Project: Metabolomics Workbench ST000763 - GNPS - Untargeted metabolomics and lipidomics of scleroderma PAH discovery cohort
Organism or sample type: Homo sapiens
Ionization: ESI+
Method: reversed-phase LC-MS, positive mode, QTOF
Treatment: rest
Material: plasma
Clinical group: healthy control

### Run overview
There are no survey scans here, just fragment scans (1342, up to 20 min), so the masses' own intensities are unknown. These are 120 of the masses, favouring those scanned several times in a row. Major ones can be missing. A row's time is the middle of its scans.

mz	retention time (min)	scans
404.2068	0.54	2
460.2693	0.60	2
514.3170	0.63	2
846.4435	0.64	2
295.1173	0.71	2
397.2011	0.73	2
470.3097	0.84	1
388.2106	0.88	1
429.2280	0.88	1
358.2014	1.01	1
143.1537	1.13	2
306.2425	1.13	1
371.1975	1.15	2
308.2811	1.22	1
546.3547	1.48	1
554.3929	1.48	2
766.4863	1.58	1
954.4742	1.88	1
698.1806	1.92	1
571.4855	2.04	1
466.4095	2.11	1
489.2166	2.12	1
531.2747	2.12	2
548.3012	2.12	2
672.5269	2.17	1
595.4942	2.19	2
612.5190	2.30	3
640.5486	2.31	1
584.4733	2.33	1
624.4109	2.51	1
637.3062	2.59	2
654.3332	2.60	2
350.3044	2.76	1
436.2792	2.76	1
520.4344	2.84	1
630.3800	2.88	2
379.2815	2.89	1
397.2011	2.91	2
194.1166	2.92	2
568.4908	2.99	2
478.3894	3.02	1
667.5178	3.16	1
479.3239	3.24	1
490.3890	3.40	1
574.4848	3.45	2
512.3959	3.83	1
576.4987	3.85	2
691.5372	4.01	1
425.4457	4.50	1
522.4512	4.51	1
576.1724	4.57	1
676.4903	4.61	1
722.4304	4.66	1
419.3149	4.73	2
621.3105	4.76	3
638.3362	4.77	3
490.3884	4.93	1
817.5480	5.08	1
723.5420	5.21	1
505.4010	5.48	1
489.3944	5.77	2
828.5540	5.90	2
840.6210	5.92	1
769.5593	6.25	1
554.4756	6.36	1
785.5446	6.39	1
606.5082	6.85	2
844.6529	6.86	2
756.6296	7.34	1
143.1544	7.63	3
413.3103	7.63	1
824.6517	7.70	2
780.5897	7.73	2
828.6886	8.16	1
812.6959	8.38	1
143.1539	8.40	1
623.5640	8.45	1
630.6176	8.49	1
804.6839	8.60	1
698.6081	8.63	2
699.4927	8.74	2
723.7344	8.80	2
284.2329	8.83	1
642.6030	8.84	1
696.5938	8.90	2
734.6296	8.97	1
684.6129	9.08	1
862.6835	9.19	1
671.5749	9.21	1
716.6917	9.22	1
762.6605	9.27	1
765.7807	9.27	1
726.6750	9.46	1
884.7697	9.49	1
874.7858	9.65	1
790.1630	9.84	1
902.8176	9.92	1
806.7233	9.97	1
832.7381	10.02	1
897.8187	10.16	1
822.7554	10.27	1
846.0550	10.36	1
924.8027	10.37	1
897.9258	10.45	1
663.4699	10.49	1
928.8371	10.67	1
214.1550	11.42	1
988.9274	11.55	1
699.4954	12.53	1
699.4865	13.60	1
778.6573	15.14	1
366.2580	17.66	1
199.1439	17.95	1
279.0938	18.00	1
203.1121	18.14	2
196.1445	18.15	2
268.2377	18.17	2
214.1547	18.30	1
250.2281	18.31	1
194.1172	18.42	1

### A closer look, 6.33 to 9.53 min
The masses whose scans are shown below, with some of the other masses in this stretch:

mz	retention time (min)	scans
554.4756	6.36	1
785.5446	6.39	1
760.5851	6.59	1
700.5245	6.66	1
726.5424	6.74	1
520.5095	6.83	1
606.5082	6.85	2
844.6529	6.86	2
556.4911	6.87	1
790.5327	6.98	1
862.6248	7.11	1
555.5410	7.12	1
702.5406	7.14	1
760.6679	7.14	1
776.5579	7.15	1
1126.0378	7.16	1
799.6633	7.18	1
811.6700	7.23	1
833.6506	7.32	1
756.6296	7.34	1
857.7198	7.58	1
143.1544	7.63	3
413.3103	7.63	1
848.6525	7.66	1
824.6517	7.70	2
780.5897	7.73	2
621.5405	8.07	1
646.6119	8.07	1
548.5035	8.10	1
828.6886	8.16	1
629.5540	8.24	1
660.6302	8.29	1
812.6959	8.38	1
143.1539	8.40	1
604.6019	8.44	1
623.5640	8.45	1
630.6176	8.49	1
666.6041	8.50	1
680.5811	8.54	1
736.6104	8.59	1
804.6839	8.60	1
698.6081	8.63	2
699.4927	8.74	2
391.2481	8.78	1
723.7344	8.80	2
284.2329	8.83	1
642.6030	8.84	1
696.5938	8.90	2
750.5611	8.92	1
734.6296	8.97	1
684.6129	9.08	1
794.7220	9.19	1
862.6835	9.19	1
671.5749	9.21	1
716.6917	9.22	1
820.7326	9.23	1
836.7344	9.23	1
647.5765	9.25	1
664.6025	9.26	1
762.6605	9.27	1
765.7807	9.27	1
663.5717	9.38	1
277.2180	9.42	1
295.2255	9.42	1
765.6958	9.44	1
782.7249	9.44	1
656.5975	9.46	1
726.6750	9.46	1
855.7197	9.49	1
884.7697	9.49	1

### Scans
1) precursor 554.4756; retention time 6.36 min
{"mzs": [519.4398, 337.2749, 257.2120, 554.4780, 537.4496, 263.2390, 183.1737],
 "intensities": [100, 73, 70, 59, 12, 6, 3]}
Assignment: DG 12:0_18:2, C33H60O5, [M+NH4]+; diacylglycerol by its class-specific fragments.
Peak formulas, by exact mass: 554.4780 = C33H64NO5+ precursor; 537.4496 = C33H61O5+; 519.4398 = C33H59O4+; 337.2749 = C21H37O3+; 257.2120 = C15H29O3+

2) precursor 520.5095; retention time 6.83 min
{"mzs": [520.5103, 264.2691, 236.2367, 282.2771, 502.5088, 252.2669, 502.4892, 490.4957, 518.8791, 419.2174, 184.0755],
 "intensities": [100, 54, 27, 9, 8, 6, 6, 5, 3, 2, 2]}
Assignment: Fragments are those of a ceramide. Mass fits Cer 34:1;O2, C34H67NO3, as [M+H-H2O]+.
Peak formulas, by exact mass: 520.5103 = C34H66NO2+ precursor; 264.2691 = C18H34N+; 236.2367 = C16H30N+

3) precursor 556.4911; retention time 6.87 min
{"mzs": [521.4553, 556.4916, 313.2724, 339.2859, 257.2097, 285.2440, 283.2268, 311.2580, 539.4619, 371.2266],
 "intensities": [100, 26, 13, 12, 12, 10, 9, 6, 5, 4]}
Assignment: C33H66NO5+; most likely C33H62O5 as [M+NH4]+. No structure assigned. Class: Glycerolipids.
Peak formulas, by exact mass: 556.4916 = C33H66NO5+ precursor; 521.4553 = C33H61O4+; 311.2580 = C19H35O3+; 285.2440 = C17H33O3+; 283.2268 = C17H31O3+

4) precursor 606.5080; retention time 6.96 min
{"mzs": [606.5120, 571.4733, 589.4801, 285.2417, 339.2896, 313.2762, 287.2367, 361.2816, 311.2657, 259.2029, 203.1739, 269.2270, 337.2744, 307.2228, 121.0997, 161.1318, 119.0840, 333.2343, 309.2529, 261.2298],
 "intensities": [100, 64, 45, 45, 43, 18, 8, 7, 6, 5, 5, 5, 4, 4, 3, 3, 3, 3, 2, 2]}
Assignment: Ion formula C37H68NO5+; adduct and structure open. Class: Glycerolipids.
Peak formulas, by exact mass: 606.5120 = C37H68NO5+ precursor; 571.4733 = C37H63O4+; 339.2896 = C21H39O3+; 337.2744 = C21H37O3+; 313.2762 = C22H35N+•; 287.2367 = C20H31O+; 285.2417 = C17H33O3+; 269.2270 = C20H29+; 161.1318 = C12H17+

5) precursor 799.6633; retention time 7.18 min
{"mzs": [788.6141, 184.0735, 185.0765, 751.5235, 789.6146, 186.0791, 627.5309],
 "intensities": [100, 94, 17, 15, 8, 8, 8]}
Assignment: Ion formula C46H92N2O6P+; adduct and structure open.

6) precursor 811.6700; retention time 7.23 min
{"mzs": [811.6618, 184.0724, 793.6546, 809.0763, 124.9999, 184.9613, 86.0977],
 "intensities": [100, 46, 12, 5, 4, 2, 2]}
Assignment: SM 42:3;O2, C47H91N2O6P, [M+H]+; sphingomyelin by its class-specific fragments. Sum composition; the individual chains are not resolved.
Peak formulas, by exact mass: 811.6618 = C47H92N2O6P+ precursor; 124.9999 = C2H6O4P+

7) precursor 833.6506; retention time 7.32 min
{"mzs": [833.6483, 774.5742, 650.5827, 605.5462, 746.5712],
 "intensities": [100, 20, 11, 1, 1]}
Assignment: Appears at about the same time as scan 6, and the two masses fit one molecule, C47H91N2O6P, as [M+H]+ there and [M+Na]+ here. The ion is then C47H91N2NaO6P+.
Peak formulas, by exact mass: 833.6483 = C47H91N2NaO6P+ precursor; 774.5742 = C44H82NNaO6P+

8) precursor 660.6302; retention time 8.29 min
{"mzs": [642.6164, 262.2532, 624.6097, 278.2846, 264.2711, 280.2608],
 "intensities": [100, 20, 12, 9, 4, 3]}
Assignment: C43H82NO3+; most likely C43H81NO3 as [M+H]+. No structure assigned. Class: Sphingolipids.
Peak formulas, by exact mass: 642.6164 = C43H80NO2+; 624.6097 = C43H78NO+; 278.2846 = C19H36N+; 262.2532 = C18H32N+

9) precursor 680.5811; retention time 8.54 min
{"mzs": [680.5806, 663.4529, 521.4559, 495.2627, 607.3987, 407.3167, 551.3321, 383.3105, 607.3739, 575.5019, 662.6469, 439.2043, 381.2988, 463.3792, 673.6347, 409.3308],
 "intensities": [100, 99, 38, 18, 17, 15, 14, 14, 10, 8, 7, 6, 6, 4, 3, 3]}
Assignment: [M+NH4]+ of TG 38:2, C41H74O6 (rule-based lipid annotation).
Peak formulas, by exact mass: 680.5806 = C41H78NO6+ precursor; 575.5019 = C37H67O4+; 521.4559 = C33H61O4+; 463.3792 = C29H51O4+; 407.3167 = C25H43O4+; 381.2988 = C23H41O4+

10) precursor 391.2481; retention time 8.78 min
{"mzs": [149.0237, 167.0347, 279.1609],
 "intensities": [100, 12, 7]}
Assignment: Ranked ion formulas (unconfirmed): C23H35O5+, score 0.84. If right, neutral C23H34O5, [M+H]+. If C23H35O5+: peaks explained: 279.1609 C16H23O4+, 167.0347 C8H7O4+, 149.0237 C8H5O3+.

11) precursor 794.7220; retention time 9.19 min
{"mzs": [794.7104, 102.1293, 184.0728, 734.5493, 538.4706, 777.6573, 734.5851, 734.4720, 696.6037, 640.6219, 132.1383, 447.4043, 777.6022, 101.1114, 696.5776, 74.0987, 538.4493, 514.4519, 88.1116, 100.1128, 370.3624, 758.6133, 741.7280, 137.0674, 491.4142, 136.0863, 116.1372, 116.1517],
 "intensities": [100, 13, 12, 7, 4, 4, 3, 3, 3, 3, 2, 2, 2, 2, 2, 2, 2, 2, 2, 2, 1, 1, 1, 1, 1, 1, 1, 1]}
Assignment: Fragments with one fitting formula: 136.0863 C7H10N3+, 132.1383 C7H18NO+, 100.1128 C6H14N+, 88.1116 C5H14N+.

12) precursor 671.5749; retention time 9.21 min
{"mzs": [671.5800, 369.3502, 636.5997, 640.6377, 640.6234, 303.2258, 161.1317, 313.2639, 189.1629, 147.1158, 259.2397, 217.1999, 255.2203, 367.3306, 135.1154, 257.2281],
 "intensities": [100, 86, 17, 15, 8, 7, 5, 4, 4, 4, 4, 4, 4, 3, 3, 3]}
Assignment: Probably CE 20:5, C47H74O2, as [M+H]+.
Peak formulas, by exact mass: 671.5800 = C47H75O2+ precursor; 369.3502 = C27H45+

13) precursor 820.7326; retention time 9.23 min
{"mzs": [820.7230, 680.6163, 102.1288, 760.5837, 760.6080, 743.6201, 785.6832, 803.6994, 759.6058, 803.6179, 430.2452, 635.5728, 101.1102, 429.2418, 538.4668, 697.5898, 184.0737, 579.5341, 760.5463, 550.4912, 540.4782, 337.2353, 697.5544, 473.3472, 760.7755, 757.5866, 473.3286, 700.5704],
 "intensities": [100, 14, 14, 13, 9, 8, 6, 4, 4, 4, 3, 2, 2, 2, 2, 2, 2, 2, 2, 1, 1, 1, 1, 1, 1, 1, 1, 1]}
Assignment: Fragments with one fitting formula: 102.1288 C6H16N+.

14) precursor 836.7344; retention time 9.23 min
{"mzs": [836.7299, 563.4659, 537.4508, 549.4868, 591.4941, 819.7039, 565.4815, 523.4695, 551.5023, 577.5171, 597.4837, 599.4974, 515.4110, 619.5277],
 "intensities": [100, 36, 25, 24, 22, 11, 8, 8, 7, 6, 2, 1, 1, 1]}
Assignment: C51H98NO7+; most likely C51H94O7 as [M+NH4]+. No structure assigned. Class: Glycerolipids.
Peak formulas, by exact mass: 836.7299 = C51H98NO7+ precursor; 819.7039 = C51H95O7+; 577.5171 = C37H69O4+; 565.4815 = C35H65O5+; 563.4659 = C35H63O5+; 551.5023 = C35H67O4+; 549.4868 = C35H65O4+; 537.4508 = C33H61O5+

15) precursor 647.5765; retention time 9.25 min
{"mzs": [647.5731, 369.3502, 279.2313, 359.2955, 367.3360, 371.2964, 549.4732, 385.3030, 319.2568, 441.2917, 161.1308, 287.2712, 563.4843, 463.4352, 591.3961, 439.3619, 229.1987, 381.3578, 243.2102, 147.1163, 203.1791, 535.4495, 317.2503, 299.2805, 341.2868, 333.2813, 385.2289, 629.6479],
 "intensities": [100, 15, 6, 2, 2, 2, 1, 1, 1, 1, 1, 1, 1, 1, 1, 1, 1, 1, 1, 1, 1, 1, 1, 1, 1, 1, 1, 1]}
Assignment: A weak lead: CE 18:3, C45H74O2, [M+H]+.
Peak formulas, by exact mass: 647.5731 = C45H75O2+ precursor; 563.4843 = C39H63O2+; 535.4495 = C37H59O2+; 371.2964 = C25H39O2+; 369.3502 = C27H45+; 367.3360 = C27H43+; 359.2955 = C24H39O2+; 279.2313 = C18H31O2+; 243.2102 = C18H27+; 203.1791 = C15H23+; 147.1163 = C11H15+

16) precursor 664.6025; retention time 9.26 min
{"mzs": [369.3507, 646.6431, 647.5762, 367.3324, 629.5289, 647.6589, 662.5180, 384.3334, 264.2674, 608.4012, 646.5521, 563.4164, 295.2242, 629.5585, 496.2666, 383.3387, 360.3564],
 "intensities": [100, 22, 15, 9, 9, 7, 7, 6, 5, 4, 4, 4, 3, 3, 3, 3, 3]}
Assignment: Comes out with scan 15, and the two masses fit one molecule, C45H74O2, as [M+H]+ there and [M+NH4]+ here. [M+NH4]+ of CE 18:3, C45H74O2 (rule-based lipid annotation).
Peak formulas, by exact mass: 647.5762 = C45H75O2+; 369.3507 = C27H45+

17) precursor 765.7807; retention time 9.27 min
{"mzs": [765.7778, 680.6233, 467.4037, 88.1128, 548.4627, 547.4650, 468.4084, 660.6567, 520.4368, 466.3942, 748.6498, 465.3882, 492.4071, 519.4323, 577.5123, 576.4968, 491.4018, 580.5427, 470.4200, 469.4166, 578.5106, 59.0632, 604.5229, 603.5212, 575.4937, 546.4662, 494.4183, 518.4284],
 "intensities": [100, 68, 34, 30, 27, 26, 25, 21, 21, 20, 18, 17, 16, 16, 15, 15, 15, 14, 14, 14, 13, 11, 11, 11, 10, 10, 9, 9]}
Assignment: Fragments with one fitting formula: 88.1128 C5H14N+.

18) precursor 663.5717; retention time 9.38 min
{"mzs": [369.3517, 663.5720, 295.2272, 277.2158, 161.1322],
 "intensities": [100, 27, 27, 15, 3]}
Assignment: C45H75O3+; most likely C45H74O3 as [M+H]+. No structure assigned. Class: Steroids and steroid derivatives.
Chance of each structure for C45H74O3 [M+H]+: CCCCCc1oc(CCCCCCC(=O)OC2CCC3(C)C(=CCC4C3CCC3(C)C(C(C)CCCC(C)C)CCC43)C2)c(C)c1C (0.14); none of these (0.86)
Peak formulas, by exact mass: 663.5720 = C45H75O3+ precursor; 369.3517 = C27H45+; 295.2272 = C18H31O3+; 277.2158 = C18H29O2+

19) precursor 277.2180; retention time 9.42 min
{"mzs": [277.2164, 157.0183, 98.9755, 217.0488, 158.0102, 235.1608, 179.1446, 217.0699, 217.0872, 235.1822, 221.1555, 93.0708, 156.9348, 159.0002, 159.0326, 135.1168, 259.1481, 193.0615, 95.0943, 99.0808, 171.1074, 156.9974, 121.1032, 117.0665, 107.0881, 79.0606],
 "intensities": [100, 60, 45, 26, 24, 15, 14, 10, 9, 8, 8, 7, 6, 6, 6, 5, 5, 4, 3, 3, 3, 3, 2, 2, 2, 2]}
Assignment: Neutral losses: C4H8 to 221.1555. Fragments with one fitting formula: 135.1168 C10H15+, 93.0708 C7H9+.

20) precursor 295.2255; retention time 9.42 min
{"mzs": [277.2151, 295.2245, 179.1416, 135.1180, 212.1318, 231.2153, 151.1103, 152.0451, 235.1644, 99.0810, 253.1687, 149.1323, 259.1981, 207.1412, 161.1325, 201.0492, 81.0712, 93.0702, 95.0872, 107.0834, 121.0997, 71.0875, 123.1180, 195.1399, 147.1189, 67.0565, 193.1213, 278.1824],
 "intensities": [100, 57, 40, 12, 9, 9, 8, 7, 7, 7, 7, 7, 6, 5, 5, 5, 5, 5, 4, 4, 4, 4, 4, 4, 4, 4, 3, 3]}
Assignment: Neutral losses: H2O to 277.2151. Fragments with one fitting formula: 149.1323 C11H17+, 99.0810 C6H11O+.

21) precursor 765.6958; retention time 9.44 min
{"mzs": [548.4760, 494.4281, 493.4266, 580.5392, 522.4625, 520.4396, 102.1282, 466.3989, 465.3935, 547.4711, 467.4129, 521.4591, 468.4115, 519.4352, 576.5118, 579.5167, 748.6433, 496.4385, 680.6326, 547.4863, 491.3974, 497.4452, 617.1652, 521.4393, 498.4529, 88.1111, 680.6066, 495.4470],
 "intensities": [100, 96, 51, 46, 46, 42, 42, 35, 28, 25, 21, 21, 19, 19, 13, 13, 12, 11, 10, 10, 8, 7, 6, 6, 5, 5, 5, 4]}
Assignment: Tentative composition C48H93O6+.

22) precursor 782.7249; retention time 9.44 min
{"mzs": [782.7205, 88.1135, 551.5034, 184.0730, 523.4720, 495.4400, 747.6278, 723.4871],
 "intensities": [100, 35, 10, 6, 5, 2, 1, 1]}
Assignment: Ion formula C48H96NO6+; adduct and structure open.

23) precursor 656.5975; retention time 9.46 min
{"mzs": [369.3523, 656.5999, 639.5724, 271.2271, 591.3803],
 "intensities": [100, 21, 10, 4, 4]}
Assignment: Tentative composition C43H78NO3+. Class: Steroids and steroid derivatives.
Peak formulas, by exact mass: 656.5999 = C43H78NO3+ precursor; 639.5724 = C43H75O3+; 369.3523 = C27H45+; 271.2271 = C16H31O3+

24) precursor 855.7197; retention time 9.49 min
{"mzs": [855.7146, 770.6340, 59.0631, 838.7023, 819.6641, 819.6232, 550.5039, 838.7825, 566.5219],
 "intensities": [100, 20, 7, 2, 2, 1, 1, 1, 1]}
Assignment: Ion formula C53H95N2O6+; adduct and structure open. This ion alone may not settle the call.

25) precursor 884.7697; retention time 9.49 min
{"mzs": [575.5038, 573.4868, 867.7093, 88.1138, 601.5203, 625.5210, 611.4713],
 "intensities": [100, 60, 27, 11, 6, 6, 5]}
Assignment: Ion formula C56H102NO6+; adduct and structure open. Class: Glycerolipids.
Peak formulas, by exact mass: 625.5210 = C41H69O4+; 601.5203 = C39H69O4+; 575.5038 = C37H67O4+; 573.4868 = C37H65O4+

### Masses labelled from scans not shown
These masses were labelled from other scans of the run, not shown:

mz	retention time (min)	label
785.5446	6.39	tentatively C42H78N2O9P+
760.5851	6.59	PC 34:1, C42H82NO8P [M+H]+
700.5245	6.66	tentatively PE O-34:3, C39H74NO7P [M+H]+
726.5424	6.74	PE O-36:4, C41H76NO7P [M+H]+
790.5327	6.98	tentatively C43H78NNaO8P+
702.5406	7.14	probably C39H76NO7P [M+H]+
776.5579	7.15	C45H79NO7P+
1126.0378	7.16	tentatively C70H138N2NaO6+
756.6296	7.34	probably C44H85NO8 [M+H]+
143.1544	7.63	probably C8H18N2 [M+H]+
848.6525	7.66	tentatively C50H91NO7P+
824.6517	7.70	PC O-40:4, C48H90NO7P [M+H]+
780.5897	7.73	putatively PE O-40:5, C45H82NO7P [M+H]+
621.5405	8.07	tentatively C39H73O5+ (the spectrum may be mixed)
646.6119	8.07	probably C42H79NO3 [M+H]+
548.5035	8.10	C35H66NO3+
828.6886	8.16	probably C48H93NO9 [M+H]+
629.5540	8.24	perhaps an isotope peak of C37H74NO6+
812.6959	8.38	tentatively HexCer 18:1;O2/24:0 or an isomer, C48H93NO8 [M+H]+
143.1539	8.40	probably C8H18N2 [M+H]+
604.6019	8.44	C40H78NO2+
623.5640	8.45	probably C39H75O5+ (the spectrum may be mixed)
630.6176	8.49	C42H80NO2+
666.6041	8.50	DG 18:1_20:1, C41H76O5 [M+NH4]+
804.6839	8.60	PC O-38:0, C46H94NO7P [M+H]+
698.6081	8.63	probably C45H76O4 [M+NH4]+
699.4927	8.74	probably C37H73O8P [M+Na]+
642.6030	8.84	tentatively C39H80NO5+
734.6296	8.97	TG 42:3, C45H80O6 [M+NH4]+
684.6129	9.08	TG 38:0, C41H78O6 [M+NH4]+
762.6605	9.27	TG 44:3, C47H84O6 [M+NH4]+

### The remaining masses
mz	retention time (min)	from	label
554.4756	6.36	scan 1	DG 12:0_18:2, C33H60O5 [M+NH4]+
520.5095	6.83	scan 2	Cer 34:1;O2, C34H67NO3 [M+H-H2O]+
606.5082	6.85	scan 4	C37H68NO5+
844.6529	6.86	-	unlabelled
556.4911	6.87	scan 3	probably C33H62O5 [M+NH4]+
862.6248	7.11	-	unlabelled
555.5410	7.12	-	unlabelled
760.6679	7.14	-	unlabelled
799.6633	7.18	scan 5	probably C46H92N2O6P+
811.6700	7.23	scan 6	SM 42:3;O2, C47H91N2O6P [M+H]+
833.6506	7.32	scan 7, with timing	probably [M+Na]+ of the molecule that gives 811.6700 (SM 42:3;O2)
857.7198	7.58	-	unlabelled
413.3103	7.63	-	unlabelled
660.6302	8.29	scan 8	probably C43H81NO3 [M+H]+
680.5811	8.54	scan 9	TG 38:2, C41H74O6 [M+NH4]+
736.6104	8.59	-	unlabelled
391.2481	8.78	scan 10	unlabelled
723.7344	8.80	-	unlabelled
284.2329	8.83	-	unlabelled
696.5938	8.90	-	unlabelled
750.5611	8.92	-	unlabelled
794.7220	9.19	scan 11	unlabelled
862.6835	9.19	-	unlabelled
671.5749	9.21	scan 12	likely CE 20:5, C47H74O2 [M+H]+
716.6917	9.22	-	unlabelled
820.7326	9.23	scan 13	unlabelled
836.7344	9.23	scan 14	probably C51H94O7 [M+NH4]+
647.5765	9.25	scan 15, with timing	probably [M+H]+ of the molecule that gives 664.6025 (CE 18:3)
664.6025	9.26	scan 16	CE 18:3, C45H74O2 [M+NH4]+
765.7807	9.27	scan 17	unlabelled
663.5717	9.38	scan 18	probably C45H74O3 [M+H]+
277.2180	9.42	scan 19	unlabelled
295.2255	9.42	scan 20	unlabelled
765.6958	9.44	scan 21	tentatively C48H93O6+
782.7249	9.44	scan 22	probably C48H96NO6+
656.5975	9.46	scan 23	tentatively C43H78NO3+
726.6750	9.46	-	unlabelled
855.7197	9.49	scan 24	probably C53H95N2O6+
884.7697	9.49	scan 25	C56H102NO6+

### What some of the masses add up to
- At 7.23 min, 2 masses probably come from one molecule, SM 42:3;O2 (C47H91N2O6P): 811.6700 [M+H]+ and 833.6506 [M+Na]+.
- At 9.26 min, 2 masses probably come from one molecule, CE 18:3 (C45H74O2): 664.6025 [M+NH4]+ and 647.5765 [M+H]+.